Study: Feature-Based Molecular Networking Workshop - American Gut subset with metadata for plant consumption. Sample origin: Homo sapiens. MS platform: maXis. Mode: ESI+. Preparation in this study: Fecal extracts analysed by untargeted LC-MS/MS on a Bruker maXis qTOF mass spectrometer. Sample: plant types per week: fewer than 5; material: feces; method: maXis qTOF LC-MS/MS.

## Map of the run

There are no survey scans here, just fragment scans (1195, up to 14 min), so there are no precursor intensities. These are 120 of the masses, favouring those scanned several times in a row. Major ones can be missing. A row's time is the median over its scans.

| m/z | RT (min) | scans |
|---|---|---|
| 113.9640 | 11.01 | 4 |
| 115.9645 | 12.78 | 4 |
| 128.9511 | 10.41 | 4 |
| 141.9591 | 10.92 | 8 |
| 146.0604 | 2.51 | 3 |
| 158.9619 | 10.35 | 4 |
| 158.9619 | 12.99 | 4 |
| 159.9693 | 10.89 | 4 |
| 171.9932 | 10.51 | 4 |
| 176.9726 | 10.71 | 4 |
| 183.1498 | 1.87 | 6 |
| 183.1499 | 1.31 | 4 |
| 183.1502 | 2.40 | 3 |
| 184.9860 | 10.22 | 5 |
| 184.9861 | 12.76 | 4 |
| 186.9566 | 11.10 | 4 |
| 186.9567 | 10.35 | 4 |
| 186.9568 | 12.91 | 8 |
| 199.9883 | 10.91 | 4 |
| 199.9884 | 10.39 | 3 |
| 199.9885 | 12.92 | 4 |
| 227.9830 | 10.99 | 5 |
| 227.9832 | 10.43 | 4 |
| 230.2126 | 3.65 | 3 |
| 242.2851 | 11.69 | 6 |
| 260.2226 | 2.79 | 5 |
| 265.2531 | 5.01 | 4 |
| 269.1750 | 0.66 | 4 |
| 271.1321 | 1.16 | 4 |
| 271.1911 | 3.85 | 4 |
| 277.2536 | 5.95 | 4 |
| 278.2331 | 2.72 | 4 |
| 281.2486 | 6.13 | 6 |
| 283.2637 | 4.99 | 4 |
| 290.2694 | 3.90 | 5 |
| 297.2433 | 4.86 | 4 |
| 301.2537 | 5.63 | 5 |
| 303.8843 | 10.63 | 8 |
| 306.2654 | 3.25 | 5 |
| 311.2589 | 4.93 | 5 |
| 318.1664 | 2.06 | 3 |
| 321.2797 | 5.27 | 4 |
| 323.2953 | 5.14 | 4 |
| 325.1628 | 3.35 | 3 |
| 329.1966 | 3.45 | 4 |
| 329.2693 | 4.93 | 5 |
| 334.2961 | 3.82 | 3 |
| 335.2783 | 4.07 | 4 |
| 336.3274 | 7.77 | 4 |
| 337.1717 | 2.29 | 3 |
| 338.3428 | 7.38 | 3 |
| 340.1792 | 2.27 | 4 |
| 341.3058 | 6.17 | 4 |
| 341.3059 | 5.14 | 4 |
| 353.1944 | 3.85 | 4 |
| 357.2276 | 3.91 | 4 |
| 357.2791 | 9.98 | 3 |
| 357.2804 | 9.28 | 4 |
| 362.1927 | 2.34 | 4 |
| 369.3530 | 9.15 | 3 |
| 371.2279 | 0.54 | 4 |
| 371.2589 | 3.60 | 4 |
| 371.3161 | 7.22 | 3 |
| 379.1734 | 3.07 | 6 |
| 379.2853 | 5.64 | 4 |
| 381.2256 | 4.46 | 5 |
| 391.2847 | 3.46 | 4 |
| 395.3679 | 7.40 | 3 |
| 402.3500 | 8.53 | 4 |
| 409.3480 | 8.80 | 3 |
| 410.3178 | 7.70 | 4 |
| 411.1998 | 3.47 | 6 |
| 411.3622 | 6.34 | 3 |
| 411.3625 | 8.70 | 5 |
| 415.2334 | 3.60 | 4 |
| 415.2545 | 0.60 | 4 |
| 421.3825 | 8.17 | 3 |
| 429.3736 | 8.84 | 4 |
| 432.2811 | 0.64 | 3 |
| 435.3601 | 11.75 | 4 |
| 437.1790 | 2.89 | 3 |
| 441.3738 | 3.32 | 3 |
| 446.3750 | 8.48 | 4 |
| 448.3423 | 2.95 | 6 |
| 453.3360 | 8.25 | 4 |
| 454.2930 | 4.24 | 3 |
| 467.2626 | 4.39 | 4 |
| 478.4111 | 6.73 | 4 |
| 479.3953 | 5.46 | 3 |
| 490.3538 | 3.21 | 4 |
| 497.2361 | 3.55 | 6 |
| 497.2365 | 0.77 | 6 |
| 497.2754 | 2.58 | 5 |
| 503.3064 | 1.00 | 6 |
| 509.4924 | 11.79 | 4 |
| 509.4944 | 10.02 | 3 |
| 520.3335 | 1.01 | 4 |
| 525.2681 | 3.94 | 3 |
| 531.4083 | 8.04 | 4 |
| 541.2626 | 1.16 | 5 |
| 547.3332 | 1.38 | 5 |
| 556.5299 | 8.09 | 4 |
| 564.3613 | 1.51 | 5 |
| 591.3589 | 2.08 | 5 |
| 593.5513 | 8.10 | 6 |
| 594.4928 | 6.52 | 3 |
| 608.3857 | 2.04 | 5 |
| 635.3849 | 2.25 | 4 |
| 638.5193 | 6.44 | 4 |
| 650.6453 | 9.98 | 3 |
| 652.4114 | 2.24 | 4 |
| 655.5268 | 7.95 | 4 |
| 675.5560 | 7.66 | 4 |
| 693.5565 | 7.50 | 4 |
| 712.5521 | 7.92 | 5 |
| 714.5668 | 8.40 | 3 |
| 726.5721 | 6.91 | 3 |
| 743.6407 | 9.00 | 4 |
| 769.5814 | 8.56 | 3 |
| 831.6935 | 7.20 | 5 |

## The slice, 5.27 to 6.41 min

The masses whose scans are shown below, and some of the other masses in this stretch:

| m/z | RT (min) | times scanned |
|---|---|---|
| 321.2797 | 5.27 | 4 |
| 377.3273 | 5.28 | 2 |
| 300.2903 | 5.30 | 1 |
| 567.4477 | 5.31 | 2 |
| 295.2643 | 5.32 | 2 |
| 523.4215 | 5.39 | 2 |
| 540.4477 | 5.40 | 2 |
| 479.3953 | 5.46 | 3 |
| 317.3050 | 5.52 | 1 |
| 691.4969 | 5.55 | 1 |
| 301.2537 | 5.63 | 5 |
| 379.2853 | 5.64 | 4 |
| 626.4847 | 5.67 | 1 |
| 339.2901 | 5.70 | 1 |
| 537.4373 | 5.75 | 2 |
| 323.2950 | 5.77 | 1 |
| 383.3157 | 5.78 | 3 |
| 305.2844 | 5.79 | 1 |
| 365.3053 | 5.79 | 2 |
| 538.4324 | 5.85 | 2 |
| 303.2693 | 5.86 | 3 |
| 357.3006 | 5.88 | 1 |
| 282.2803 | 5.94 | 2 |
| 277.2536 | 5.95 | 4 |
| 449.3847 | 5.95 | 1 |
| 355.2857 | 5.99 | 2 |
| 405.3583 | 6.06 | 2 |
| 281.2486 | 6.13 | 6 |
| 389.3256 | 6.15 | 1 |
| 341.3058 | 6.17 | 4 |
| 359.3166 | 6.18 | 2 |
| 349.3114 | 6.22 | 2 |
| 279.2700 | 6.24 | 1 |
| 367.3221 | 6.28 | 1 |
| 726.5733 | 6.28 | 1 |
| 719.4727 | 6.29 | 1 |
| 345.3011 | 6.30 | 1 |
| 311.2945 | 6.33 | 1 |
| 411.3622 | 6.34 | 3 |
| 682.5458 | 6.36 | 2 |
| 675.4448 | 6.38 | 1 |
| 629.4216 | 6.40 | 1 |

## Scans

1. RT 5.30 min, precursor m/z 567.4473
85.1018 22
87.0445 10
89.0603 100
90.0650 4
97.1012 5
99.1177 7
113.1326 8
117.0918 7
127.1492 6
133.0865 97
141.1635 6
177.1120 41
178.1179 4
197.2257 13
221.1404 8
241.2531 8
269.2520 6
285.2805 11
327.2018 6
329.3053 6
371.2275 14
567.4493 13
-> Tentatively CCCCCCCCCCCCCCOCCOCCOCCOCCOCCOCCOCCOCCO or a related isomer (C30H62O9, [M+H]+).
Assigned peaks:
  567.4493 = C30H63O9+ precursor
  371.2275 = C16H35O9+
  329.3053 = C20H41O3+
  327.2018 = C14H31O8+
  285.2805 = C18H37O2+
  241.2531 = C16H33O+
  221.1404 = C10H21O5+
  197.2257 = C14H29+
  177.1120 = C8H17O4+
  141.1635 = C10H21+
  133.0865 = C6H13O3+
  127.1492 = C9H19+
  117.0918 = C6H13O2+
  113.1326 = C8H17+
  99.1177 = C7H15+
  97.1012 = C7H13+
  89.0603 = C4H9O2+
  87.0445 = C4H7O2+
  85.1018 = C6H13+
Candidates for C30H62O9 [M+H]+, with the chance of each:
  CCCCCCCCCCCCCCOCCOCCOCCOCCOCCOCCOCCOCCO: 0.30
  none of these: 0.70

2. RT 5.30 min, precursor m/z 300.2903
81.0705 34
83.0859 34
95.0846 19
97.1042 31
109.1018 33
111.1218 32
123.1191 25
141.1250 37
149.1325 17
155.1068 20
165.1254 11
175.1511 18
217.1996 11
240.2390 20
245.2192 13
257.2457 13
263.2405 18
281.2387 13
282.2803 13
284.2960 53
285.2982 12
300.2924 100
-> The ion is C18H38NO2+.

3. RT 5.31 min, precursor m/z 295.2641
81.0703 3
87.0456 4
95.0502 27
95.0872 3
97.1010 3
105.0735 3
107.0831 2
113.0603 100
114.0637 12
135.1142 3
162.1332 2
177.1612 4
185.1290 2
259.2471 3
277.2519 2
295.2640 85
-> Likely formula C19H34O2 ([M+H]+, ion C19H35O2+).
Assigned peaks:
  295.2640 = C19H35O2+ precursor
  113.0603 = C6H9O2+
  95.0502 = C6H7O+
Candidates for C19H34O2 [M+H]+, with the chance of each:
  tridecyl (2E,4E)-hexa-2,4-dienoate, CC=CC=CC(=O)OCCCCCCCCCCCCC: 0.19
  none of these: 0.81

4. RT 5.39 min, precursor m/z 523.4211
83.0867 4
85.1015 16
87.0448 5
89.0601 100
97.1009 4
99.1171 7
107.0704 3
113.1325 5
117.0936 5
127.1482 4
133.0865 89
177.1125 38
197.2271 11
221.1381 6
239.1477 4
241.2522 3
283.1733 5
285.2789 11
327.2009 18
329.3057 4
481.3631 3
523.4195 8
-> Tentatively CCCCCCCCCCCCCCOCCOCCOCCOCCOCCOCCOCCO or a related isomer (C28H58O8, [M+H]+).
Assigned peaks:
  523.4195 = C28H59O8+ precursor
  329.3057 = C20H41O3+
  327.2009 = C14H31O8+
  285.2789 = C18H37O2+
  197.2271 = C14H29+
  127.1482 = C9H19+
  113.1325 = C8H17+
  99.1171 = C7H15+
  87.0448 = C4H7O2+
  85.1015 = C6H13+
Candidates for C28H58O8 [M+H]+, with the chance of each:
  CCCCCCCCCCCCCCOCCOCCOCCOCCOCCOCCOCCO: 0.30
  none of these: 0.70

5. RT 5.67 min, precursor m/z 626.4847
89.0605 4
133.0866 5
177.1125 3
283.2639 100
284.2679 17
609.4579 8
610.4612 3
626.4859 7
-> Tentatively CCCCCCCCCCCCCCCC(=O)OCCOCCOCCOCCOCCOCCOCCOCCO or a related isomer (C32H64O10, [M+NH4]+). Class: Fatty Acyls.
Assigned peaks:
  626.4859 = C32H68NO10+ precursor
  609.4579 = C32H65O10+
  283.2639 = C18H35O2+
  133.0866 = C6H13O3+
  89.0605 = C4H9O2+
Candidates for C32H64O10 [M+NH4]+, with the chance of each:
  CCCCCCCCCCCCCCCC(=O)OCCOCCOCCOCCOCCOCCOCCOCCO: 0.40
  none of these: 0.60

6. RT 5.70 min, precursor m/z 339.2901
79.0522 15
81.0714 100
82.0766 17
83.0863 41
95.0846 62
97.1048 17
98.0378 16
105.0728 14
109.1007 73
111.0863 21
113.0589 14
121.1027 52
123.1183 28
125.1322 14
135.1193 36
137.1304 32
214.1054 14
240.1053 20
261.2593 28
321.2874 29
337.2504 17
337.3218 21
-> The ion is C21H39O3+.

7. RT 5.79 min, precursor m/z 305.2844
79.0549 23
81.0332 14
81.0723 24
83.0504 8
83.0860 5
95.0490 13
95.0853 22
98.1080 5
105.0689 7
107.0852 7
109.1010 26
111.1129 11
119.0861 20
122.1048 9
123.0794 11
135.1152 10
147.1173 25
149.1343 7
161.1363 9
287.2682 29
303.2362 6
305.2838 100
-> The ion is C21H37O+.

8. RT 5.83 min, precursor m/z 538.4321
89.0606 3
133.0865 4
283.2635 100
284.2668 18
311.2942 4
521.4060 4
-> [M+NH4]+ of C28H56O8; probably CCCCCCCCCCCCCCCC(=O)OCCOCCOCCOCCOCCOCCO or a near isomer.
Assigned peaks:
  521.4060 = C28H57O8+
  283.2635 = C18H35O2+

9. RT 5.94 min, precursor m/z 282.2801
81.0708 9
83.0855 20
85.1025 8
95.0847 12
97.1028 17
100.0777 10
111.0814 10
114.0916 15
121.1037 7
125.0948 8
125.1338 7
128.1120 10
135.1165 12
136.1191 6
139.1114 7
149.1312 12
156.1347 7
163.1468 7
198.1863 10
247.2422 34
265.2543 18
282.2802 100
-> A weak lead: FA 18:1 amide, C18H35NO, [M+H]+.
Assigned peaks:
  282.2802 = C18H36NO+ precursor
  265.2543 = C18H33O+
  247.2422 = C18H31+
  198.1863 = C12H24NO+
  139.1114 = C9H15O+
  135.1165 = C10H15+
  125.1338 = C9H17+
  114.0916 = C6H12NO+
  111.0814 = C7H11O+
  95.0847 = C7H11+
  85.1025 = C6H13+
  83.0855 = C6H11+
  81.0708 = C6H9+

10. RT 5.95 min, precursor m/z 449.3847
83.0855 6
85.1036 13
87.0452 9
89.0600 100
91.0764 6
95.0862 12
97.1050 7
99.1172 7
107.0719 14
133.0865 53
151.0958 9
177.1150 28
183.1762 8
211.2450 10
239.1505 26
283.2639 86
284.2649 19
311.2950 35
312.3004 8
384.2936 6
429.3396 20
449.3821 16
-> By mass alone: 99.1172 C7H15+, 95.0862 C7H11+, 91.0764 C4H11O2+, 89.0600 C4H9O2+, 87.0452 C4H7O2+, 83.0855 C6H11+. Commonly read as 89.0600 (polyethylene glycol unit), though other structures fit. Ranked ion formulas (unconfirmed): C25H53O6+ 0.19.

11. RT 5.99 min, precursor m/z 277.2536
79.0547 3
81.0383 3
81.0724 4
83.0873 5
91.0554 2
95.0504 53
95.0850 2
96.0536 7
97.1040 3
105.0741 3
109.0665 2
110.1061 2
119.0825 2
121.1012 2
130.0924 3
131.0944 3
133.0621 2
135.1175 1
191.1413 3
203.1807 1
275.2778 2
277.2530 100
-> Likely formula C19H32O ([M+H]+, ion C19H33O+). A better scan would help confirm this.
Assigned peaks:
  277.2530 = C19H33O+ precursor
  95.0850 = C7H11+
  95.0504 = C6H7O+
  79.0547 = C6H7+
Candidates for C19H32O [M+H]+, with the chance of each:
  3-tridecylphenol, CCCCCCCCCCCCCc1cccc(O)c1: 0.23
  2-[(E)-pentadec-1-enyl]furan, CCCCCCCCCCCCCC=Cc1ccco1: 0.04
  none of these: 0.73

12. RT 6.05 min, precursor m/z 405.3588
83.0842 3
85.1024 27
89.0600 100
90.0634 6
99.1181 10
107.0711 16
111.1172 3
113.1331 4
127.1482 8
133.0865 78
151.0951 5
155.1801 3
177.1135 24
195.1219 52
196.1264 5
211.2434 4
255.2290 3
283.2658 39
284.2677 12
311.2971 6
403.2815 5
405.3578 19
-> Tentatively 2-[2-[2-(2-pentadecoxyethoxy)ethoxy]ethoxy]ethanol, CCCCCCCCCCCCCCCOCCOCCOCCOCCO or a related isomer (C23H48O5, [M+H]+).
Assigned peaks:
  405.3578 = C23H49O5+ precursor
  311.2971 = C20H39O2+
  195.1219 = C8H19O5+
  127.1482 = C9H19+
  107.0711 = C4H11O3+
  99.1181 = C7H15+
  85.1024 = C6H13+

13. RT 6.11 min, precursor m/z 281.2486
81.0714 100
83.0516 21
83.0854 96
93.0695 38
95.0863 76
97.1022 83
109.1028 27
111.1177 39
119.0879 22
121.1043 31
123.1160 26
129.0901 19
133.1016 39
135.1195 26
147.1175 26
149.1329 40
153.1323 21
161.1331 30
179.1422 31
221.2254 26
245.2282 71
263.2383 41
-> The ion is C18H33O2+.
Assigned peaks:
  263.2383 = C18H31O+
  245.2282 = C18H29+
  221.2254 = C16H29+
  179.1422 = C12H19O+
  149.1329 = C11H17+
  147.1175 = C11H15+
  133.1016 = C10H13+
  123.1160 = C9H15+
  111.1177 = C8H15+
  97.1022 = C7H13+
  95.0863 = C7H11+
  93.0695 = C7H9+
  83.0854 = C6H11+

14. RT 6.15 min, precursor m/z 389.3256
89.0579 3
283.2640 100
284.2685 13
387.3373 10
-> [M+H]+ of C22H44O5; probably 2-[2-(2-hydroxyethoxy)ethoxy]ethyl hexadecanoate, CCCCCCCCCCCCCCCC(=O)OCCOCCOCCO or a near isomer.
Assigned peaks:
  283.2640 = C18H35O2+

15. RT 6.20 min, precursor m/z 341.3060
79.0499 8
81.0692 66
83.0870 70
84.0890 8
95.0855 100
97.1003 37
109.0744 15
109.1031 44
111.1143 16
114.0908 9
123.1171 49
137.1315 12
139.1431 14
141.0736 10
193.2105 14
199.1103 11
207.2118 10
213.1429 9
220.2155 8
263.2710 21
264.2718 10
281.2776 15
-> By mass alone: 123.1171 C9H15+, 97.1003 C7H13+, 95.0855 C7H11+.

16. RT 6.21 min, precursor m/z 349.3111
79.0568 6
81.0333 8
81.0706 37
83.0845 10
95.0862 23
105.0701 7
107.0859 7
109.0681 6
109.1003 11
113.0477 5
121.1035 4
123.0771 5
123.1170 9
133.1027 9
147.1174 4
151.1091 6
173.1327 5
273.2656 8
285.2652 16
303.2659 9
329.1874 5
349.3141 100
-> By mass alone: 147.1174 C11H15+, 123.1170 C9H15+, 107.0859 C8H11+, 105.0701 C8H9+, 95.0862 C7H11+, 83.0845 C6H11+, 81.0706 C6H9+.

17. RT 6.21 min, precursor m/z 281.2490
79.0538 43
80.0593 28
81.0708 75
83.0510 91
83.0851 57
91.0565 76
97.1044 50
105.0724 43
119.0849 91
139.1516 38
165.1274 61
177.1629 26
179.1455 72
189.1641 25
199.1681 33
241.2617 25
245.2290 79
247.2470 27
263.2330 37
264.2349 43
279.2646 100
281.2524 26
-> Best ion formula, uncertain: C18H33O2+.

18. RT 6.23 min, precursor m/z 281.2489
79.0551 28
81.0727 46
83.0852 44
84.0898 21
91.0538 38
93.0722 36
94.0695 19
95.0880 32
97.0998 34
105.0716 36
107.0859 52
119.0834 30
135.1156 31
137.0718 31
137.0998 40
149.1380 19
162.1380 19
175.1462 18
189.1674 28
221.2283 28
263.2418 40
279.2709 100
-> The ion is C18H33O2+.

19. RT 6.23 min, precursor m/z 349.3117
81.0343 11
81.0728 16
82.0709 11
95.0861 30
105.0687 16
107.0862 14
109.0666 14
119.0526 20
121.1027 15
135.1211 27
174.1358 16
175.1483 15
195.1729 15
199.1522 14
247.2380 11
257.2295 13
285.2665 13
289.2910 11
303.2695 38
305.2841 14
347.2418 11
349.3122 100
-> Best ion formula, uncertain: C23H41O2+.

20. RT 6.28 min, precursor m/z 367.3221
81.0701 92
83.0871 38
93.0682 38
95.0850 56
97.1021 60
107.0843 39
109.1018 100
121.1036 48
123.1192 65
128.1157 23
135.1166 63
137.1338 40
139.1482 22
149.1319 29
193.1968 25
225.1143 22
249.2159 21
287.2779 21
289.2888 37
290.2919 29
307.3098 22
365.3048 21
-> The ion is C23H43O3+.

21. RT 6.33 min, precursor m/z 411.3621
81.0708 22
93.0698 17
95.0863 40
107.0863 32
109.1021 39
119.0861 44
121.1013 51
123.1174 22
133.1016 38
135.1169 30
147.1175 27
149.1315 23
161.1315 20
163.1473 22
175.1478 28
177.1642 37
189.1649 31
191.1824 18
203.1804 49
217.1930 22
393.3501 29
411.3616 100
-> Likely formula C29H46O ([M+H]+, ion C29H47O+).
Assigned peaks:
  411.3616 = C29H47O+ precursor
  393.3501 = C29H45+
  203.1804 = C15H23+
  189.1649 = C14H21+
  177.1642 = C13H21+
  175.1478 = C13H19+
  163.1473 = C12H19+
  147.1175 = C11H15+
  135.1169 = C10H15+
  133.1016 = C10H13+
  123.1174 = C9H15+
  121.1013 = C9H13+
  119.0861 = C9H11+
  109.1021 = C8H13+
  107.0863 = C8H11+
  95.0863 = C7H11+
  93.0698 = C7H9+
  81.0708 = C6H9+
Candidates for C29H46O [M+H]+, with the chance of each:
  CC1(C)CCC2CCC3(C)C(=CCC4C5(C)CCC(=O)C(C)(C)C5CCC43C)C2C1: 0.12
  none of these: 0.88

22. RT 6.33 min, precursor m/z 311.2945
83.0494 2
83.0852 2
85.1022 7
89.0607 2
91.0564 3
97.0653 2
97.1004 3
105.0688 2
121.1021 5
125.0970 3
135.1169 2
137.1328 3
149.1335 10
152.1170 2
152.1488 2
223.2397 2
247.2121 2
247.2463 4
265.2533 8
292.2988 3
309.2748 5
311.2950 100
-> Likely formula C20H38O2 ([M+H]+, ion C20H39O2+).
Assigned peaks:
  311.2950 = C20H39O2+ precursor
  265.2533 = C18H33O+
  149.1335 = C11H17+
  137.1328 = C10H17+
  135.1169 = C10H15+
  125.0970 = C8H13O+
  121.1021 = C9H13+
  97.1004 = C7H13+
  97.0653 = C6H9O+
  85.1022 = C6H13+
  83.0852 = C6H11+
  83.0494 = C5H7O+

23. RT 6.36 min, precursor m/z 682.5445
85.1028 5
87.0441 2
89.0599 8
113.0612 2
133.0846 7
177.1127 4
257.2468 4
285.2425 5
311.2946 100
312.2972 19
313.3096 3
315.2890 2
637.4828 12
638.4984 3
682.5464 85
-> Tentatively CCCCCCCCCCCCCCCCCC(=O)OCCOCCOCCOCCOCCOCCOCCOCCOCC or a related isomer (C36H72O10, [M+NH4]+). Class: Fatty Acyls.
Assigned peaks:
  682.5464 = C36H76NO10+ precursor
  311.2946 = C20H39O2+
  285.2425 = C17H33O3+
  257.2468 = C16H33O2+

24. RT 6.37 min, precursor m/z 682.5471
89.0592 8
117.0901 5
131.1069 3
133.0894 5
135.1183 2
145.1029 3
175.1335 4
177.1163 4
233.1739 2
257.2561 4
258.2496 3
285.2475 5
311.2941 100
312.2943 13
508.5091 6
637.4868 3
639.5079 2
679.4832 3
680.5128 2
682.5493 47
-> Tentatively CCCCCCCCCCCCCCCCCC(=O)OCCOCCOCCOCCOCCOCCOCCOCCOCC or a related isomer (C36H72O10, [M+NH4]+).
Assigned peaks:
  682.5493 = C36H76NO10+ precursor
  508.5091 = C33H66NO2+
  311.2941 = C20H39O2+
  175.1335 = C9H19O3+

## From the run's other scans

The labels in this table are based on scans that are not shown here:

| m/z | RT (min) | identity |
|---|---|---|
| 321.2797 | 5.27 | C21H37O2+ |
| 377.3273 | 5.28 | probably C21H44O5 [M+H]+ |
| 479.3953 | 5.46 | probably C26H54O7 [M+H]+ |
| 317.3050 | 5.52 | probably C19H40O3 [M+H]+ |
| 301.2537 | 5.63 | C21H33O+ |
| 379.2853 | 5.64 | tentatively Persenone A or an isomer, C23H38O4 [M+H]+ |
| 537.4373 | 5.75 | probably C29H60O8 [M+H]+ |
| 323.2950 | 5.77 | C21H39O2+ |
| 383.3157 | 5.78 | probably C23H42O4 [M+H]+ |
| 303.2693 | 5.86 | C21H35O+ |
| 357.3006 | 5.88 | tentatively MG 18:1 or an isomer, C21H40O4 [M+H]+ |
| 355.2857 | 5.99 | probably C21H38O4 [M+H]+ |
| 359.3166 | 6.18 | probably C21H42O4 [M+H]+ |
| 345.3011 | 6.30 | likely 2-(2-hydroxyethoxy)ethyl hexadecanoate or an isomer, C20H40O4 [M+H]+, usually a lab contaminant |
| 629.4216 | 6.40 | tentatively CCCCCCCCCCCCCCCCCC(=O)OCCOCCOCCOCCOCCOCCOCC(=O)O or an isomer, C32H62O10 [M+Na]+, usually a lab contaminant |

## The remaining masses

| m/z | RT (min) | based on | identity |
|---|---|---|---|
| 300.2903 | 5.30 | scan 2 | probably C18H38NO2+ |
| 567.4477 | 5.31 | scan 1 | tentatively CCCCCCCCCCCCCCOCCOCCOCCOCCOCCOCCOCCOCCO or an isomer, C30H62O9 [M+H]+, usually a lab contaminant |
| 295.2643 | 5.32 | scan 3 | probably C19H34O2 [M+H]+ |
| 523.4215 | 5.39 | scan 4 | tentatively CCCCCCCCCCCCCCOCCOCCOCCOCCOCCOCCOCCO or an isomer, C28H58O8 [M+H]+, usually a lab contaminant |
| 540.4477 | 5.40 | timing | probably [M+NH4]+ of the molecule that gives 523.4215 (tentatively CCCCCCCCCCCCCCOCCOCCOCCOCCOCCOCCOCCO or an isomer), usually a lab contaminant |
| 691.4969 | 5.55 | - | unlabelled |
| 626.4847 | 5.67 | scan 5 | tentatively CCCCCCCCCCCCCCCC(=O)OCCOCCOCCOCCOCCOCCOCCOCCO or an isomer, C32H64O10 [M+NH4]+, usually a lab contaminant |
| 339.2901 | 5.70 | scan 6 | probably C21H39O3+ |
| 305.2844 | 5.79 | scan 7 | probably C21H37O+ |
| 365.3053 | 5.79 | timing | probably [M+H-H2O]+ of the molecule that gives 383.3157 (C23H42O4) |
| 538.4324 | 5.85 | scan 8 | likely CCCCCCCCCCCCCCCC(=O)OCCOCCOCCOCCOCCOCCO or an isomer, C28H56O8 [M+NH4]+, usually a lab contaminant |
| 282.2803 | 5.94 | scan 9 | tentatively FA 18:1 amide, C18H35NO [M+H]+, usually a lab contaminant |
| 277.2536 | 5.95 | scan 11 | probably C19H32O [M+H]+ |
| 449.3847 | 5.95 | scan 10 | unlabelled |
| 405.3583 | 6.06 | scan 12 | tentatively 2-[2-[2-(2-pentadecoxyethoxy)ethoxy]ethoxy]ethanol or an isomer, C23H48O5 [M+H]+, usually a lab contaminant |
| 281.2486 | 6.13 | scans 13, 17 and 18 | C18H33O2+ |
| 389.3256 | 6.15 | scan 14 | likely 2-[2-(2-hydroxyethoxy)ethoxy]ethyl hexadecanoate or an isomer, C22H44O5 [M+H]+, usually a lab contaminant |
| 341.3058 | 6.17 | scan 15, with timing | probably [M+H-H2O]+ of the molecule that gives 359.3166 (C21H42O4) |
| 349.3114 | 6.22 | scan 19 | tentatively C23H41O2+ |
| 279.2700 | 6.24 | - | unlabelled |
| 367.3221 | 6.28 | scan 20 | probably C23H43O3+ |
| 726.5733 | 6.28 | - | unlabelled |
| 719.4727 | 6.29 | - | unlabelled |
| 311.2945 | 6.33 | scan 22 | probably C20H38O2 [M+H]+ |
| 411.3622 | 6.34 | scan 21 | probably C29H46O [M+H]+ |
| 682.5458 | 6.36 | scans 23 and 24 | tentatively CCCCCCCCCCCCCCCCCC(=O)OCCOCCOCCOCCOCCOCCOCCOCCOCC or an isomer, C36H72O10 [M+NH4]+, usually a lab contaminant |
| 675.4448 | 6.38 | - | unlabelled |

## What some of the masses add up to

- At 5.39 min, 2 masses probably come from one molecule, tentatively CCCCCCCCCCCCCCOCCOCCOCCOCCOCCOCCOCCO or an isomer (C28H58O8), usually a lab contaminant: 523.4215 [M+H]+ and 540.4477 [M+NH4]+.
- At 5.78 min, 2 masses probably come from one molecule, C23H42O4: 383.3157 [M+H]+ and 365.3053 [M+H-H2O]+.
- At 6.18 min, 2 masses probably come from one molecule, C21H42O4: 359.3166 [M+H]+ and 341.3058 [M+H-H2O]+.